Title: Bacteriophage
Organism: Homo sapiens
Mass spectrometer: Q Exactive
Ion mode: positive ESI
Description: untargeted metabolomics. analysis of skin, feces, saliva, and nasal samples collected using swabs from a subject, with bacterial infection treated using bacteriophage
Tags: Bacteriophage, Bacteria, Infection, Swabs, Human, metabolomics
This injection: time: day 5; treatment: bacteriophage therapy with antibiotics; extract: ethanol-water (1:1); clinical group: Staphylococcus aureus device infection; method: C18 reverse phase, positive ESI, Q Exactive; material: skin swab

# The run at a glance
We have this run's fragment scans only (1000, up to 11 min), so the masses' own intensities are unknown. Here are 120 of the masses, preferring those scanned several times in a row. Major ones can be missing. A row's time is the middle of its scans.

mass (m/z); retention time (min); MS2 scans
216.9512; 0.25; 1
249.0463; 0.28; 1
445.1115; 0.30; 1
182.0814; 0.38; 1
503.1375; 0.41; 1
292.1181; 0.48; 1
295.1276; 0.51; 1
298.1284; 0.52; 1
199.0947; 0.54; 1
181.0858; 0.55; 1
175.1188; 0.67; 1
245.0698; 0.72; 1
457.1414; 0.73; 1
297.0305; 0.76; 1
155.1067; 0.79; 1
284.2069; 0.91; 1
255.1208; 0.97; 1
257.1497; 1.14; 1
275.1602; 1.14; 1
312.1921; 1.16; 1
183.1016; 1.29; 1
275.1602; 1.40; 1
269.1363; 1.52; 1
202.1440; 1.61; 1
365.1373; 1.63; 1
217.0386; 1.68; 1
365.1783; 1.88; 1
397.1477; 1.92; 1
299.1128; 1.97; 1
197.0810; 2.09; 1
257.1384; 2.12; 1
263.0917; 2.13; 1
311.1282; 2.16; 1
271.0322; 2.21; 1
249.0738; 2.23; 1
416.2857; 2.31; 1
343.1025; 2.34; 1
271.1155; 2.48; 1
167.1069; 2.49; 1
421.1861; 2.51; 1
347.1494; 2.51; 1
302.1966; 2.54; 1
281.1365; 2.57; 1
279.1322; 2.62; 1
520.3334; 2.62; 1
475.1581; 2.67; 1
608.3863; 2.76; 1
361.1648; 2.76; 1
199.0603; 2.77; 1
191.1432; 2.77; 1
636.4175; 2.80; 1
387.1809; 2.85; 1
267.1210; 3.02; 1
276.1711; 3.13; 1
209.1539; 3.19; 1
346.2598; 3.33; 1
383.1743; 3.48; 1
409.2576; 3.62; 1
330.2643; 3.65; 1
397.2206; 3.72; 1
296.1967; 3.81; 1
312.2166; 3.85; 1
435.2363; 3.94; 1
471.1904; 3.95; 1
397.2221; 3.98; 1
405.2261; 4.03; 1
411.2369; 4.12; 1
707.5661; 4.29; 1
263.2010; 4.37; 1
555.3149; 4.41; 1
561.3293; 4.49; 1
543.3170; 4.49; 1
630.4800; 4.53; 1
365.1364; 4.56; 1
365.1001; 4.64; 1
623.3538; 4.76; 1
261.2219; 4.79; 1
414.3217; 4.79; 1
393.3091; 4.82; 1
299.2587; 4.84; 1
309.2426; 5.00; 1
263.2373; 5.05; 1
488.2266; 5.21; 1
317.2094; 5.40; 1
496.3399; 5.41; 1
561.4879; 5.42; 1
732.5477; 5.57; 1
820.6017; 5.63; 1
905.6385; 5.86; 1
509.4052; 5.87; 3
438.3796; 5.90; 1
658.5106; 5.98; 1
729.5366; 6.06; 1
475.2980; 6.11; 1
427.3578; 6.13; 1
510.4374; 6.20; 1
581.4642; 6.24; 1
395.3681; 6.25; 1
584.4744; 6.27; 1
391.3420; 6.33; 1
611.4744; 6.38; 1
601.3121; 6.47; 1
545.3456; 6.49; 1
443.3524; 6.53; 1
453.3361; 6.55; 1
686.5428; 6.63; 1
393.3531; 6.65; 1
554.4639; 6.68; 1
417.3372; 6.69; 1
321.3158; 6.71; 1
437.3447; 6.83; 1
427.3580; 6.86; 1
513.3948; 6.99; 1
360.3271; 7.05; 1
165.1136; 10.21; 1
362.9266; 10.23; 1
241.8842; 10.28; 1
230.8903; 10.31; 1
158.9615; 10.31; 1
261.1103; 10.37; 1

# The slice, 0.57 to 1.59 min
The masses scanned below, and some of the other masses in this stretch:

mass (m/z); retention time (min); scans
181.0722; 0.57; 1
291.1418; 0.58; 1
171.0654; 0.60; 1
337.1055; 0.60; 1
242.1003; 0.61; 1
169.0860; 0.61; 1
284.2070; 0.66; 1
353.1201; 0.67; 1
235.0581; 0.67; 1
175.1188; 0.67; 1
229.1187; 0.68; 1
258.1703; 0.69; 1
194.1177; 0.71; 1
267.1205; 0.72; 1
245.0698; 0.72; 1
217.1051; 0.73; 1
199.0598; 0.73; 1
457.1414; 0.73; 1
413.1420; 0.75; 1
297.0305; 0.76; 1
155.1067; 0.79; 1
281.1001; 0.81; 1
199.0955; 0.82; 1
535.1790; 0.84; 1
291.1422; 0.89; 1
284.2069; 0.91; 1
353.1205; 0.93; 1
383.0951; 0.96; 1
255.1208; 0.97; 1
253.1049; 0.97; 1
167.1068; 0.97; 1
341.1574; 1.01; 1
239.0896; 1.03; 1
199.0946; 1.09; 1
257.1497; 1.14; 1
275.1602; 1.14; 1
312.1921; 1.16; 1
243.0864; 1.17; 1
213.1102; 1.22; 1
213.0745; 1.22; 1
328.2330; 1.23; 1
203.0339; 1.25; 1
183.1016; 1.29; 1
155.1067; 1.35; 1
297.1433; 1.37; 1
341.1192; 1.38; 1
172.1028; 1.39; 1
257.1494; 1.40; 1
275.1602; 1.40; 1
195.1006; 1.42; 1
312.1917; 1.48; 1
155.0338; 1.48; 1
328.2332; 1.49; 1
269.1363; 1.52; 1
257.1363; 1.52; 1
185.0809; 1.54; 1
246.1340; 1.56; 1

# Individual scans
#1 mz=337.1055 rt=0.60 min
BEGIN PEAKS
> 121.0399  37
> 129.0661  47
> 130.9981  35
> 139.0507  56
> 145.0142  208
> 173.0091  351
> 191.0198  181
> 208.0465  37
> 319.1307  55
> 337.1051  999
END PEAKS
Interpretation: Fragments with one fitting formula: 139.0507 C6H7N2O2+, 129.0661 C5H9N2O2+. Ranked ion formulas (unconfirmed): C16H21N2O2S2+ 0.13.

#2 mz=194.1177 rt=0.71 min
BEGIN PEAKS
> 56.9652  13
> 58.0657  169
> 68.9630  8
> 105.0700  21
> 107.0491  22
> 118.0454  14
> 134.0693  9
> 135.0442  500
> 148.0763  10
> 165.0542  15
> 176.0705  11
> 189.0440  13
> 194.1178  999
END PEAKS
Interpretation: Likely formula C11H16NO2 ([M]+, ion C11H16NO2+).
Chance of each structure for C11H16NO2 [M]+: (4-carboxyphenyl)methyl-trimethylazanium, C[N+](C)(C)Cc1ccc(C(=O)O)cc1 (51%) | (3-carboxyphenyl)methyl-trimethylazanium, C[N+](C)(C)Cc1cccc(C(=O)O)c1 (6%) | other (43%)
Annotated peaks: m/z 58.0657 C3H8N+ | m/z 105.0700 C8H9+ (loss of C3H7NO2) | m/z 107.0491 C7H7O+ (loss of C4H9NO) | m/z 135.0442 C8H7O2+ (loss of C3H9N) | m/z 194.1178 C11H16NO2+ (precursor)

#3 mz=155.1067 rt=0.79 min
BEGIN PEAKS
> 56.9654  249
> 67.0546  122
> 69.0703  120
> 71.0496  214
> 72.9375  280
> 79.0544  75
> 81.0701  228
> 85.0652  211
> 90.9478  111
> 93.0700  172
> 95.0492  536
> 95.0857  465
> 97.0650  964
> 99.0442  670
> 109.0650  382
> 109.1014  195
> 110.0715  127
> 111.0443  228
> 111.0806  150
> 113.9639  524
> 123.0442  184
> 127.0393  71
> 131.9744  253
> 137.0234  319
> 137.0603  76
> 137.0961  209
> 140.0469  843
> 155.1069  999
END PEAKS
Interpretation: Likely formula C9H14O2 ([M+H]+, ion C9H15O2+).
Annotated peaks: m/z 67.0546 C5H7+ (loss of C4H8O2) | m/z 69.0703 C5H9+ (loss of C4H6O2) | m/z 71.0496 C4H7O+ (loss of C5H8O) | m/z 79.0544 C6H7+ (loss of C3H8O2) | m/z 81.0701 C6H9+ (loss of C3H6O2) | m/z 85.0652 C5H9O+ (loss of C4H6O) | m/z 93.0700 C7H9+ (loss of C2H6O2) | m/z 95.0492 C6H7O+ (loss of C3H8O) | m/z 95.0857 C7H11+ (loss of C2H4O2) | m/z 97.0650 C6H9O+ (loss of C3H6O) | m/z 99.0442 C5H7O2+ (loss of C4H8) | m/z 109.0650 C7H9O+ (loss of C2H6O) | m/z 109.1014 C8H13+ (loss of CH2O2) | m/z 111.0443 C6H7O2+ (loss of C3H8) | m/z 111.0806 C7H11O+ (loss of C2H4O) | m/z 137.0961 C9H13O+ (loss of H2O) | m/z 155.1069 C9H15O2+ (precursor)

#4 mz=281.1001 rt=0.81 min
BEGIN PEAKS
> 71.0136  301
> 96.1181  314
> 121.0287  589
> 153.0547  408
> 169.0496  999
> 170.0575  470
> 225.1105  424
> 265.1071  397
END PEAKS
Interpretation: Tentative composition C12H18NaO6+. This scan alone may not settle the call.
Annotated peaks: m/z 71.0136 C3H3O2+ | m/z 121.0287 C7H5O2+ | m/z 153.0547 C8H9O3+ | m/z 169.0496 C8H9O4+ | m/z 170.0575 C8H10O4+• | m/z 225.1105 C10H18NaO4+ (loss of C2O2)

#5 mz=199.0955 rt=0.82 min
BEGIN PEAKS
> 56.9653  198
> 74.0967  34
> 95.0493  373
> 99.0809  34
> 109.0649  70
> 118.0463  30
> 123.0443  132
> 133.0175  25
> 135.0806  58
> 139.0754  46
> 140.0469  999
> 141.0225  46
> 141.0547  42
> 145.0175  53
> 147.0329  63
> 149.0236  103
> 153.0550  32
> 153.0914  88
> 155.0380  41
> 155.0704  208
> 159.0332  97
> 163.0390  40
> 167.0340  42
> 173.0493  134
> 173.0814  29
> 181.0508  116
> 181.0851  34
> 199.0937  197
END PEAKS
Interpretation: Fragments with one fitting formula: 155.0704 C8H11O3+, 153.0914 C9H13O2+, 135.0806 C9H11O+, 123.0443 C7H7O2+, 109.0649 C7H9O+, 95.0493 C6H7O+.

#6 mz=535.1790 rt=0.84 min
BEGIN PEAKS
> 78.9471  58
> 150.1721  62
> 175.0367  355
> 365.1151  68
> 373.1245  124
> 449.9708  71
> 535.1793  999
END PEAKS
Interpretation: Tentative composition C24H32NaO12+.

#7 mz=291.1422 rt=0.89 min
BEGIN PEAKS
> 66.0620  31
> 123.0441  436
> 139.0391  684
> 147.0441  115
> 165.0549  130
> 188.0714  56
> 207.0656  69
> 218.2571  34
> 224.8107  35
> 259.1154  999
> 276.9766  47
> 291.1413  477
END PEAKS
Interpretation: Neutral losses: CH4O to 259.1154. Fragments with one fitting formula: 123.0441 C7H7O2+. Ranked ion formulas (unconfirmed): C11H24NaO7+ 0.20.

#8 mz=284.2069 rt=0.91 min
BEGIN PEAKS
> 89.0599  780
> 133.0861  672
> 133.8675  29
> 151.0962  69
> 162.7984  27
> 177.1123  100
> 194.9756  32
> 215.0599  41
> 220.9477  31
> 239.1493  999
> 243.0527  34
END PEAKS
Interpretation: [M+NH4]+ of C12H26O6; best candidate, uncertain: 3,6,9,12,15-Pentaoxaheptadecan-1-ol, CCOCCOCCOCCOCCOCCO.
Chance of each structure for C12H26O6 [M+NH4]+: 3,6,9,12,15-Pentaoxaheptadecan-1-ol, CCOCCOCCOCCOCCOCCO (54%) | other (46%)
Annotated peaks: m/z 89.0599 C4H9O2+ | m/z 133.0861 C6H13O3+ | m/z 151.0962 C6H15O4+ | m/z 239.1493 C10H23O6+ (loss of C2H7N)

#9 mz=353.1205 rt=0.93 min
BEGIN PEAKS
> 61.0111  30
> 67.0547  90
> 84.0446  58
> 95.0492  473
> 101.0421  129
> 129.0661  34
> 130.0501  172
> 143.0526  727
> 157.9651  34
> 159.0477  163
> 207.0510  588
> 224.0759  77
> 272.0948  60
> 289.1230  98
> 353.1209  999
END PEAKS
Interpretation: Likely formula C13H24N2O5S2 ([M+H]+, ion C13H25N2O5S2+).
Annotated peaks: m/z 61.0111 C2H5S+ | m/z 67.0547 C5H7+ | m/z 84.0446 C4H6NO+ | m/z 95.0492 C6H7O+ | m/z 101.0421 C5H9S+ | m/z 129.0661 C5H9N2O2+ | m/z 130.0501 C5H8NO3+ | m/z 143.0526 C7H11OS+ | m/z 159.0477 C7H11O2S+ | m/z 207.0510 C8H15O2S2+ | m/z 272.0948 C12H18NO4S+ | m/z 289.1230 C12H21N2O4S+ (loss of CH4OS) | m/z 353.1209 C13H25N2O5S2+ (precursor)

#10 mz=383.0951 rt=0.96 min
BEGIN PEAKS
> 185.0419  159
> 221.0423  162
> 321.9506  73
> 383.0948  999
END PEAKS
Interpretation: Likely formula C15H20O10 ([M+Na]+, ion C15H20NaO10+).
Chance of each structure for C15H20O10 [M+Na]+: Benzoic acid + 1O, 2MeO, O-Hex, COc1cc(C(=O)OC2OC(CO)C(O)C(O)C2O)cc(OC)c1O (10%) | COc1cc(C(=O)OC2OC(CO)C(O)C(O)C2O)cc(O)c1OC (9%) | Glucosyringic acid, COc1cc(C(=O)O)cc(OC)c1OC1OC(CO)C(O)C(O)C1O (9%) | COc1cc(C(=O)OC2C(O)C(O)C(O)C(O)C2O)cc(OC)c1O (8%) | COc1cc(C(=O)O)c(OC)cc1OC1OC(CO)C(O)C(O)C1O (in silico) (3%) | other (61%)
Annotated peaks: m/z 185.0419 C6H10NaO5+ | m/z 221.0423 C9H10NaO5+ | m/z 383.0948 C15H20NaO10+ (precursor)

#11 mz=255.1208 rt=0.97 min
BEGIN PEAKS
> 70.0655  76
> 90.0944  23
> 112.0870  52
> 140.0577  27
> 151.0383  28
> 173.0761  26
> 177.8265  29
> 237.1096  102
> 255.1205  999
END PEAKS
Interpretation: Neutral losses: H2O to 237.1096. Ranked ion formulas (unconfirmed): C9H15N6O3+ 0.60. Top candidate: [M+H]+ of C9H14N6O3. Assuming C9H15N6O3+: assigned product ions: 237.1096 C9H13N6O2+, 112.0870 C5H10N3+, 70.0655 C4H8N+.

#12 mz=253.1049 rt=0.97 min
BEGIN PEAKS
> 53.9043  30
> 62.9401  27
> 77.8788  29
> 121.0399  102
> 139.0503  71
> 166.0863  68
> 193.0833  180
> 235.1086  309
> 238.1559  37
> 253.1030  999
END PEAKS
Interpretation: Neutral losses: C2H4O2 to 193.0833.

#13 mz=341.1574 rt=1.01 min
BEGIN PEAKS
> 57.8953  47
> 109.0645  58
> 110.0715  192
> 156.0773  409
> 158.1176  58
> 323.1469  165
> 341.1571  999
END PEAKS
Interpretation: Tentative composition C13H21N6O5+.
Chance of each structure for C13H20N6O5 [M+H]+: NCC(=O)NC(CCC(N)=O)C(=O)NC(Cc1cnc[nH]1)C(=O)O (7%) | NC(=O)CCC(N)C(=O)NCC(=O)NC(Cc1cnc[nH]1)C(=O)O (3%) | other (90%)
Annotated peaks: m/z 109.0645 C7H9O+ | m/z 110.0715 C5H8N3+ | m/z 156.0773 C6H10N3O2+ | m/z 158.1176 C8H16NO2+ | m/z 323.1469 C13H19N6O4+ (loss of H2O) | m/z 341.1571 C13H21N6O5+ (precursor)

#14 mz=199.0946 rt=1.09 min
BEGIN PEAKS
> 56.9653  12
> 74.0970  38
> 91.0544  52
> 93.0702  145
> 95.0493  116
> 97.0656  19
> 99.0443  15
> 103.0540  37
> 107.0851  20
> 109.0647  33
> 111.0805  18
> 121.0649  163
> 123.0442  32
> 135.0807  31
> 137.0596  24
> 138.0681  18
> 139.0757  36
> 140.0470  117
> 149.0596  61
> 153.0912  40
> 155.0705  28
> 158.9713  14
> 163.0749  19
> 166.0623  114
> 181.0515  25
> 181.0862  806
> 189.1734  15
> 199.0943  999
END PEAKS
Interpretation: Tentative composition C8H16NaO4+. This ion alone may not settle the call.

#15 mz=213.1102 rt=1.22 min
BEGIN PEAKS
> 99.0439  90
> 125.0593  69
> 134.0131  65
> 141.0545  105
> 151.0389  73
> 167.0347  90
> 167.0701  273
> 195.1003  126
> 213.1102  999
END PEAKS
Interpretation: Tentative composition C9H18NaO4+. This spectrum alone may not be enough to confirm it.

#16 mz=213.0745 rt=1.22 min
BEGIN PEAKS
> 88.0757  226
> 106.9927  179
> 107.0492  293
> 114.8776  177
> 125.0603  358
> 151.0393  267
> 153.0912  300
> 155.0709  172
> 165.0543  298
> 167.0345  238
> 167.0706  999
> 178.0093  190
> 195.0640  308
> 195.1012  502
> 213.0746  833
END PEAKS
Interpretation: Tentative composition C10H13O5+.
Annotated peaks: m/z 107.0492 C7H7O+ | m/z 125.0603 C7H9O2+ (loss of C3H4O3) | m/z 151.0393 C8H7O3+ (loss of C2H6O2) | m/z 155.0709 C8H11O3+ (loss of C2H2O2) | m/z 165.0543 C9H9O3+ (loss of CH4O2) | m/z 167.0345 C8H7O4+ (loss of C2H6O) | m/z 167.0706 C9H11O3+ (loss of CH2O2) | m/z 213.0746 C10H13O5+ (precursor)

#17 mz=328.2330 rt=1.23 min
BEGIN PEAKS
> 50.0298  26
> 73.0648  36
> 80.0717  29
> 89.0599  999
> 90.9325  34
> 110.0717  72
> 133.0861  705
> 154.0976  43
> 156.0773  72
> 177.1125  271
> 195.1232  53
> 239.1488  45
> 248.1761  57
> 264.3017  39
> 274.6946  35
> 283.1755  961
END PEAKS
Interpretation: [M+NH4]+ of C14H30O7; best candidate, uncertain: CCOCCOCCOCCOCCOCCOCCO.
Chance of each structure for C14H30O7 [M+NH4]+: CCOCCOCCOCCOCCOCCOCCO (62%) | other (38%)
Annotated peaks: m/z 89.0599 C4H9O2+ | m/z 133.0861 C6H13O3+ | m/z 177.1125 C8H17O4+ | m/z 195.1232 C8H19O5+ | m/z 239.1488 C10H23O6+ (loss of C4H11NO) | m/z 283.1755 C12H27O7+ (loss of C2H7N)

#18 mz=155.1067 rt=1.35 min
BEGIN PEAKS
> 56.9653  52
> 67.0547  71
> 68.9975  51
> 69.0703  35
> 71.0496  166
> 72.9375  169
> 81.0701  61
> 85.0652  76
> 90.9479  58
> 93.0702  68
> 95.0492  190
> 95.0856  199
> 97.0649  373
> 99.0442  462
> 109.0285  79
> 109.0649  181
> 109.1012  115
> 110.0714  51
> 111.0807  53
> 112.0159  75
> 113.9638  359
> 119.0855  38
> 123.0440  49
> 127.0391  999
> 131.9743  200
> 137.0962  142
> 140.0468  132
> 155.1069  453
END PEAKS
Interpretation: Likely formula C9H14O2 ([M+H]+, ion C9H15O2+).

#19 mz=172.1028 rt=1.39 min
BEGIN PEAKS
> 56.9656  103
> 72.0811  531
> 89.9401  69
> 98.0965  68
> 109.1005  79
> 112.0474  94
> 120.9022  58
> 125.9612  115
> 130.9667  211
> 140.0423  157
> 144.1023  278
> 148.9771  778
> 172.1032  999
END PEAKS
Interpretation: Fragments with one fitting formula: 98.0965 C6H12N+.

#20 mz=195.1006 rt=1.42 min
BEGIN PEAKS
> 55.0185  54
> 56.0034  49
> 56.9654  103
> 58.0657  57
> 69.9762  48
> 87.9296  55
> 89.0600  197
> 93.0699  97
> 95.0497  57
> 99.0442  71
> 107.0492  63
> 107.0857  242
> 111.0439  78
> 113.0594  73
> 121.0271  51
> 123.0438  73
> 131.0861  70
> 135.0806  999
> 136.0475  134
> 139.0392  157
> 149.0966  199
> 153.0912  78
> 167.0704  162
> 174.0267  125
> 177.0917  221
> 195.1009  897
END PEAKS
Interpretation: Neutral losses: C2H4 to 167.0704, C2H4O2 to 135.0806. Fragments with one fitting formula: 149.0966 C10H13O+, 139.0392 C7H7O3+, 135.0806 C9H11O+, 131.0861 C10H11+, 111.0439 C6H7O2+, 107.0857 C8H11+, 107.0492 C7H7O+, 99.0442 C5H7O2+, 95.0497 C6H7O+, 93.0699 C7H9+, 89.0600 C4H9O2+, 58.0657 C3H8N+, 55.0185 C3H3O+. Often a marker: 89.0600 (polyethylene glycol unit); isomers are possible.

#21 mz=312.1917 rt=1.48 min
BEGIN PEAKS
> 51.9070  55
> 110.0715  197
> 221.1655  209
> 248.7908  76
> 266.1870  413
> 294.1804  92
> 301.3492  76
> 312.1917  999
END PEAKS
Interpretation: Likely formula C15H25N3O4 ([M+H]+, ion C15H26N3O4+). This scan alone may not settle the call.
Chance of each structure for C15H25N3O4 [M+H]+: CCCCCC1OC(O)CC1n1cnc(CC(N)C(=O)O)c1 (15%) | 3-hydroxynonanoyl histidine, CCCCCCC(O)CC(=O)NC(Cc1cnc[nH]1)C(=O)O (in silico) (3%) | other (82%)
Annotated peaks: m/z 110.0715 C5H8N3+ | m/z 221.1655 C13H21N2O+ (loss of C2H5NO3) | m/z 266.1870 C14H24N3O2+ (loss of CH2O2) | m/z 312.1917 C15H26N3O4+ (precursor)

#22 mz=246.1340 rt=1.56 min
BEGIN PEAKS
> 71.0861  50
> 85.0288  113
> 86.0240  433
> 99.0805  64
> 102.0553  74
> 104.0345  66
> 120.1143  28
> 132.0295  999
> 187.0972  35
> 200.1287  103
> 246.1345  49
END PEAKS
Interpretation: Likely formula C11H19NO5 ([M+H]+, ion C11H20NO5+). Likely class: Carboxylic acids and derivatives.
Chance of each structure for C11H19NO5 [M+H]+: CCCCCC(=O)CC(NCC(=O)O)C(=O)O (in silico) (12%) | other (88%)
Annotated peaks: m/z 71.0861 C5H11+ | m/z 85.0288 C4H5O2+ | m/z 86.0240 C3H4NO2+ | m/z 99.0805 C6H11O+ | m/z 102.0553 C4H8NO2+ | m/z 104.0345 C3H6NO3+ | m/z 132.0295 C4H6NO4+ | m/z 200.1287 C10H18NO3+ (loss of CH2O2) | m/z 246.1345 C11H20NO5+ (precursor)

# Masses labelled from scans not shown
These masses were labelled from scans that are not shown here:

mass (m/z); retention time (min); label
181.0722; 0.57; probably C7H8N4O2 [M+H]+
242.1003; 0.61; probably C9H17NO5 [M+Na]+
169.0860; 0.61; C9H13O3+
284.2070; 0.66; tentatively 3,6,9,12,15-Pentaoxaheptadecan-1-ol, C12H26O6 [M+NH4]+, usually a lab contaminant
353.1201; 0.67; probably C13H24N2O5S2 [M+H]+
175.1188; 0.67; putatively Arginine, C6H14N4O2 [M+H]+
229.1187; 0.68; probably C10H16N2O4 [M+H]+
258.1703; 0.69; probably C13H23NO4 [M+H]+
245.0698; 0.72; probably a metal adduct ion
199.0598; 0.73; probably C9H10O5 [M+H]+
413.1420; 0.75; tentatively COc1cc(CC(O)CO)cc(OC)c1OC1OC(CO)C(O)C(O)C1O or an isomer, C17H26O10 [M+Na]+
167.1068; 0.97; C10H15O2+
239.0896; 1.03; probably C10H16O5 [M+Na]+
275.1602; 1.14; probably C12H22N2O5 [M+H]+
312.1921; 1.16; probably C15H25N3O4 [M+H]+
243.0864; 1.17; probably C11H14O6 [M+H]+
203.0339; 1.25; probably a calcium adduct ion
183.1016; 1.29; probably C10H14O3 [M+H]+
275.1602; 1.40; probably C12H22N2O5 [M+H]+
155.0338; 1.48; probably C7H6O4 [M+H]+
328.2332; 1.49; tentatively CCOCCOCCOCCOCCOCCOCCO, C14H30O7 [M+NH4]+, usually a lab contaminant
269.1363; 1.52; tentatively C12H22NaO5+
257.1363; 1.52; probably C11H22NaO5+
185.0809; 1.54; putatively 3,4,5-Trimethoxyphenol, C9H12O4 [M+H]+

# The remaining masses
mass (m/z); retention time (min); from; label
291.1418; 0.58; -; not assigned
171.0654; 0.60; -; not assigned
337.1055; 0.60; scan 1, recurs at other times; not assigned (perhaps background, or a peak's tail)
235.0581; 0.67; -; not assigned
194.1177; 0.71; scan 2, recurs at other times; probably C11H16NO2 [M]+ (perhaps background, or a peak's tail)
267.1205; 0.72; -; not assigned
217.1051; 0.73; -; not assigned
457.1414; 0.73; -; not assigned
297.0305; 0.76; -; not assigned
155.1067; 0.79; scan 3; probably C9H14O2 [M+H]+
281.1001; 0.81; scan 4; tentatively C12H18NaO6+
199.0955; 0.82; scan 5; not assigned
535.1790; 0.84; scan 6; tentatively C24H32NaO12+
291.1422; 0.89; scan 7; not assigned
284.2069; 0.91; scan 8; tentatively 3,6,9,12,15-Pentaoxaheptadecan-1-ol, C12H26O6 [M+NH4]+, usually a lab contaminant
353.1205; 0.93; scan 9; probably C13H24N2O5S2 [M+H]+
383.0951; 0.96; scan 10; probably C15H20O10 [M+Na]+
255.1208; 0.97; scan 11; not assigned
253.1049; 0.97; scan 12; not assigned
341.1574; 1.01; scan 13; tentatively C13H21N6O5+
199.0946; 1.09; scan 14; tentatively C8H16NaO4+
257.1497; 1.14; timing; probably [M+H-H2O]+ of the molecule that gives 275.1602 (C12H22N2O5)
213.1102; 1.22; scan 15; tentatively C9H18NaO4+
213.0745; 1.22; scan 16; tentatively C10H13O5+
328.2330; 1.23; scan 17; tentatively CCOCCOCCOCCOCCOCCOCCO, C14H30O7 [M+NH4]+, usually a lab contaminant
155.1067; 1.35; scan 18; probably C9H14O2 [M+H]+
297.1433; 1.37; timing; probably [M+Na]+ of the molecule that gives 275.1602 (C12H22N2O5)
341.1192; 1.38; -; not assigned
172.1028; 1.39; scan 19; not assigned
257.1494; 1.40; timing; probably [M+H-H2O]+ of the molecule that gives 275.1602 (C12H22N2O5)
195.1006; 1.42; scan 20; not assigned
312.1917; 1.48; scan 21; probably C15H25N3O4 [M+H]+
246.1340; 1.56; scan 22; probably C11H19NO5 [M+H]+

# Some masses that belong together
- At 1.14 min, 2 masses probably come from one molecule, C12H22N2O5: 275.1602 [M+H]+ and 257.1497 [M+H-H2O]+.
- At 1.40 min, 3 masses probably come from one molecule, C12H22N2O5: 275.1602 [M+H]+, 297.1433 [M+Na]+ and 257.1494 [M+H-H2O]+.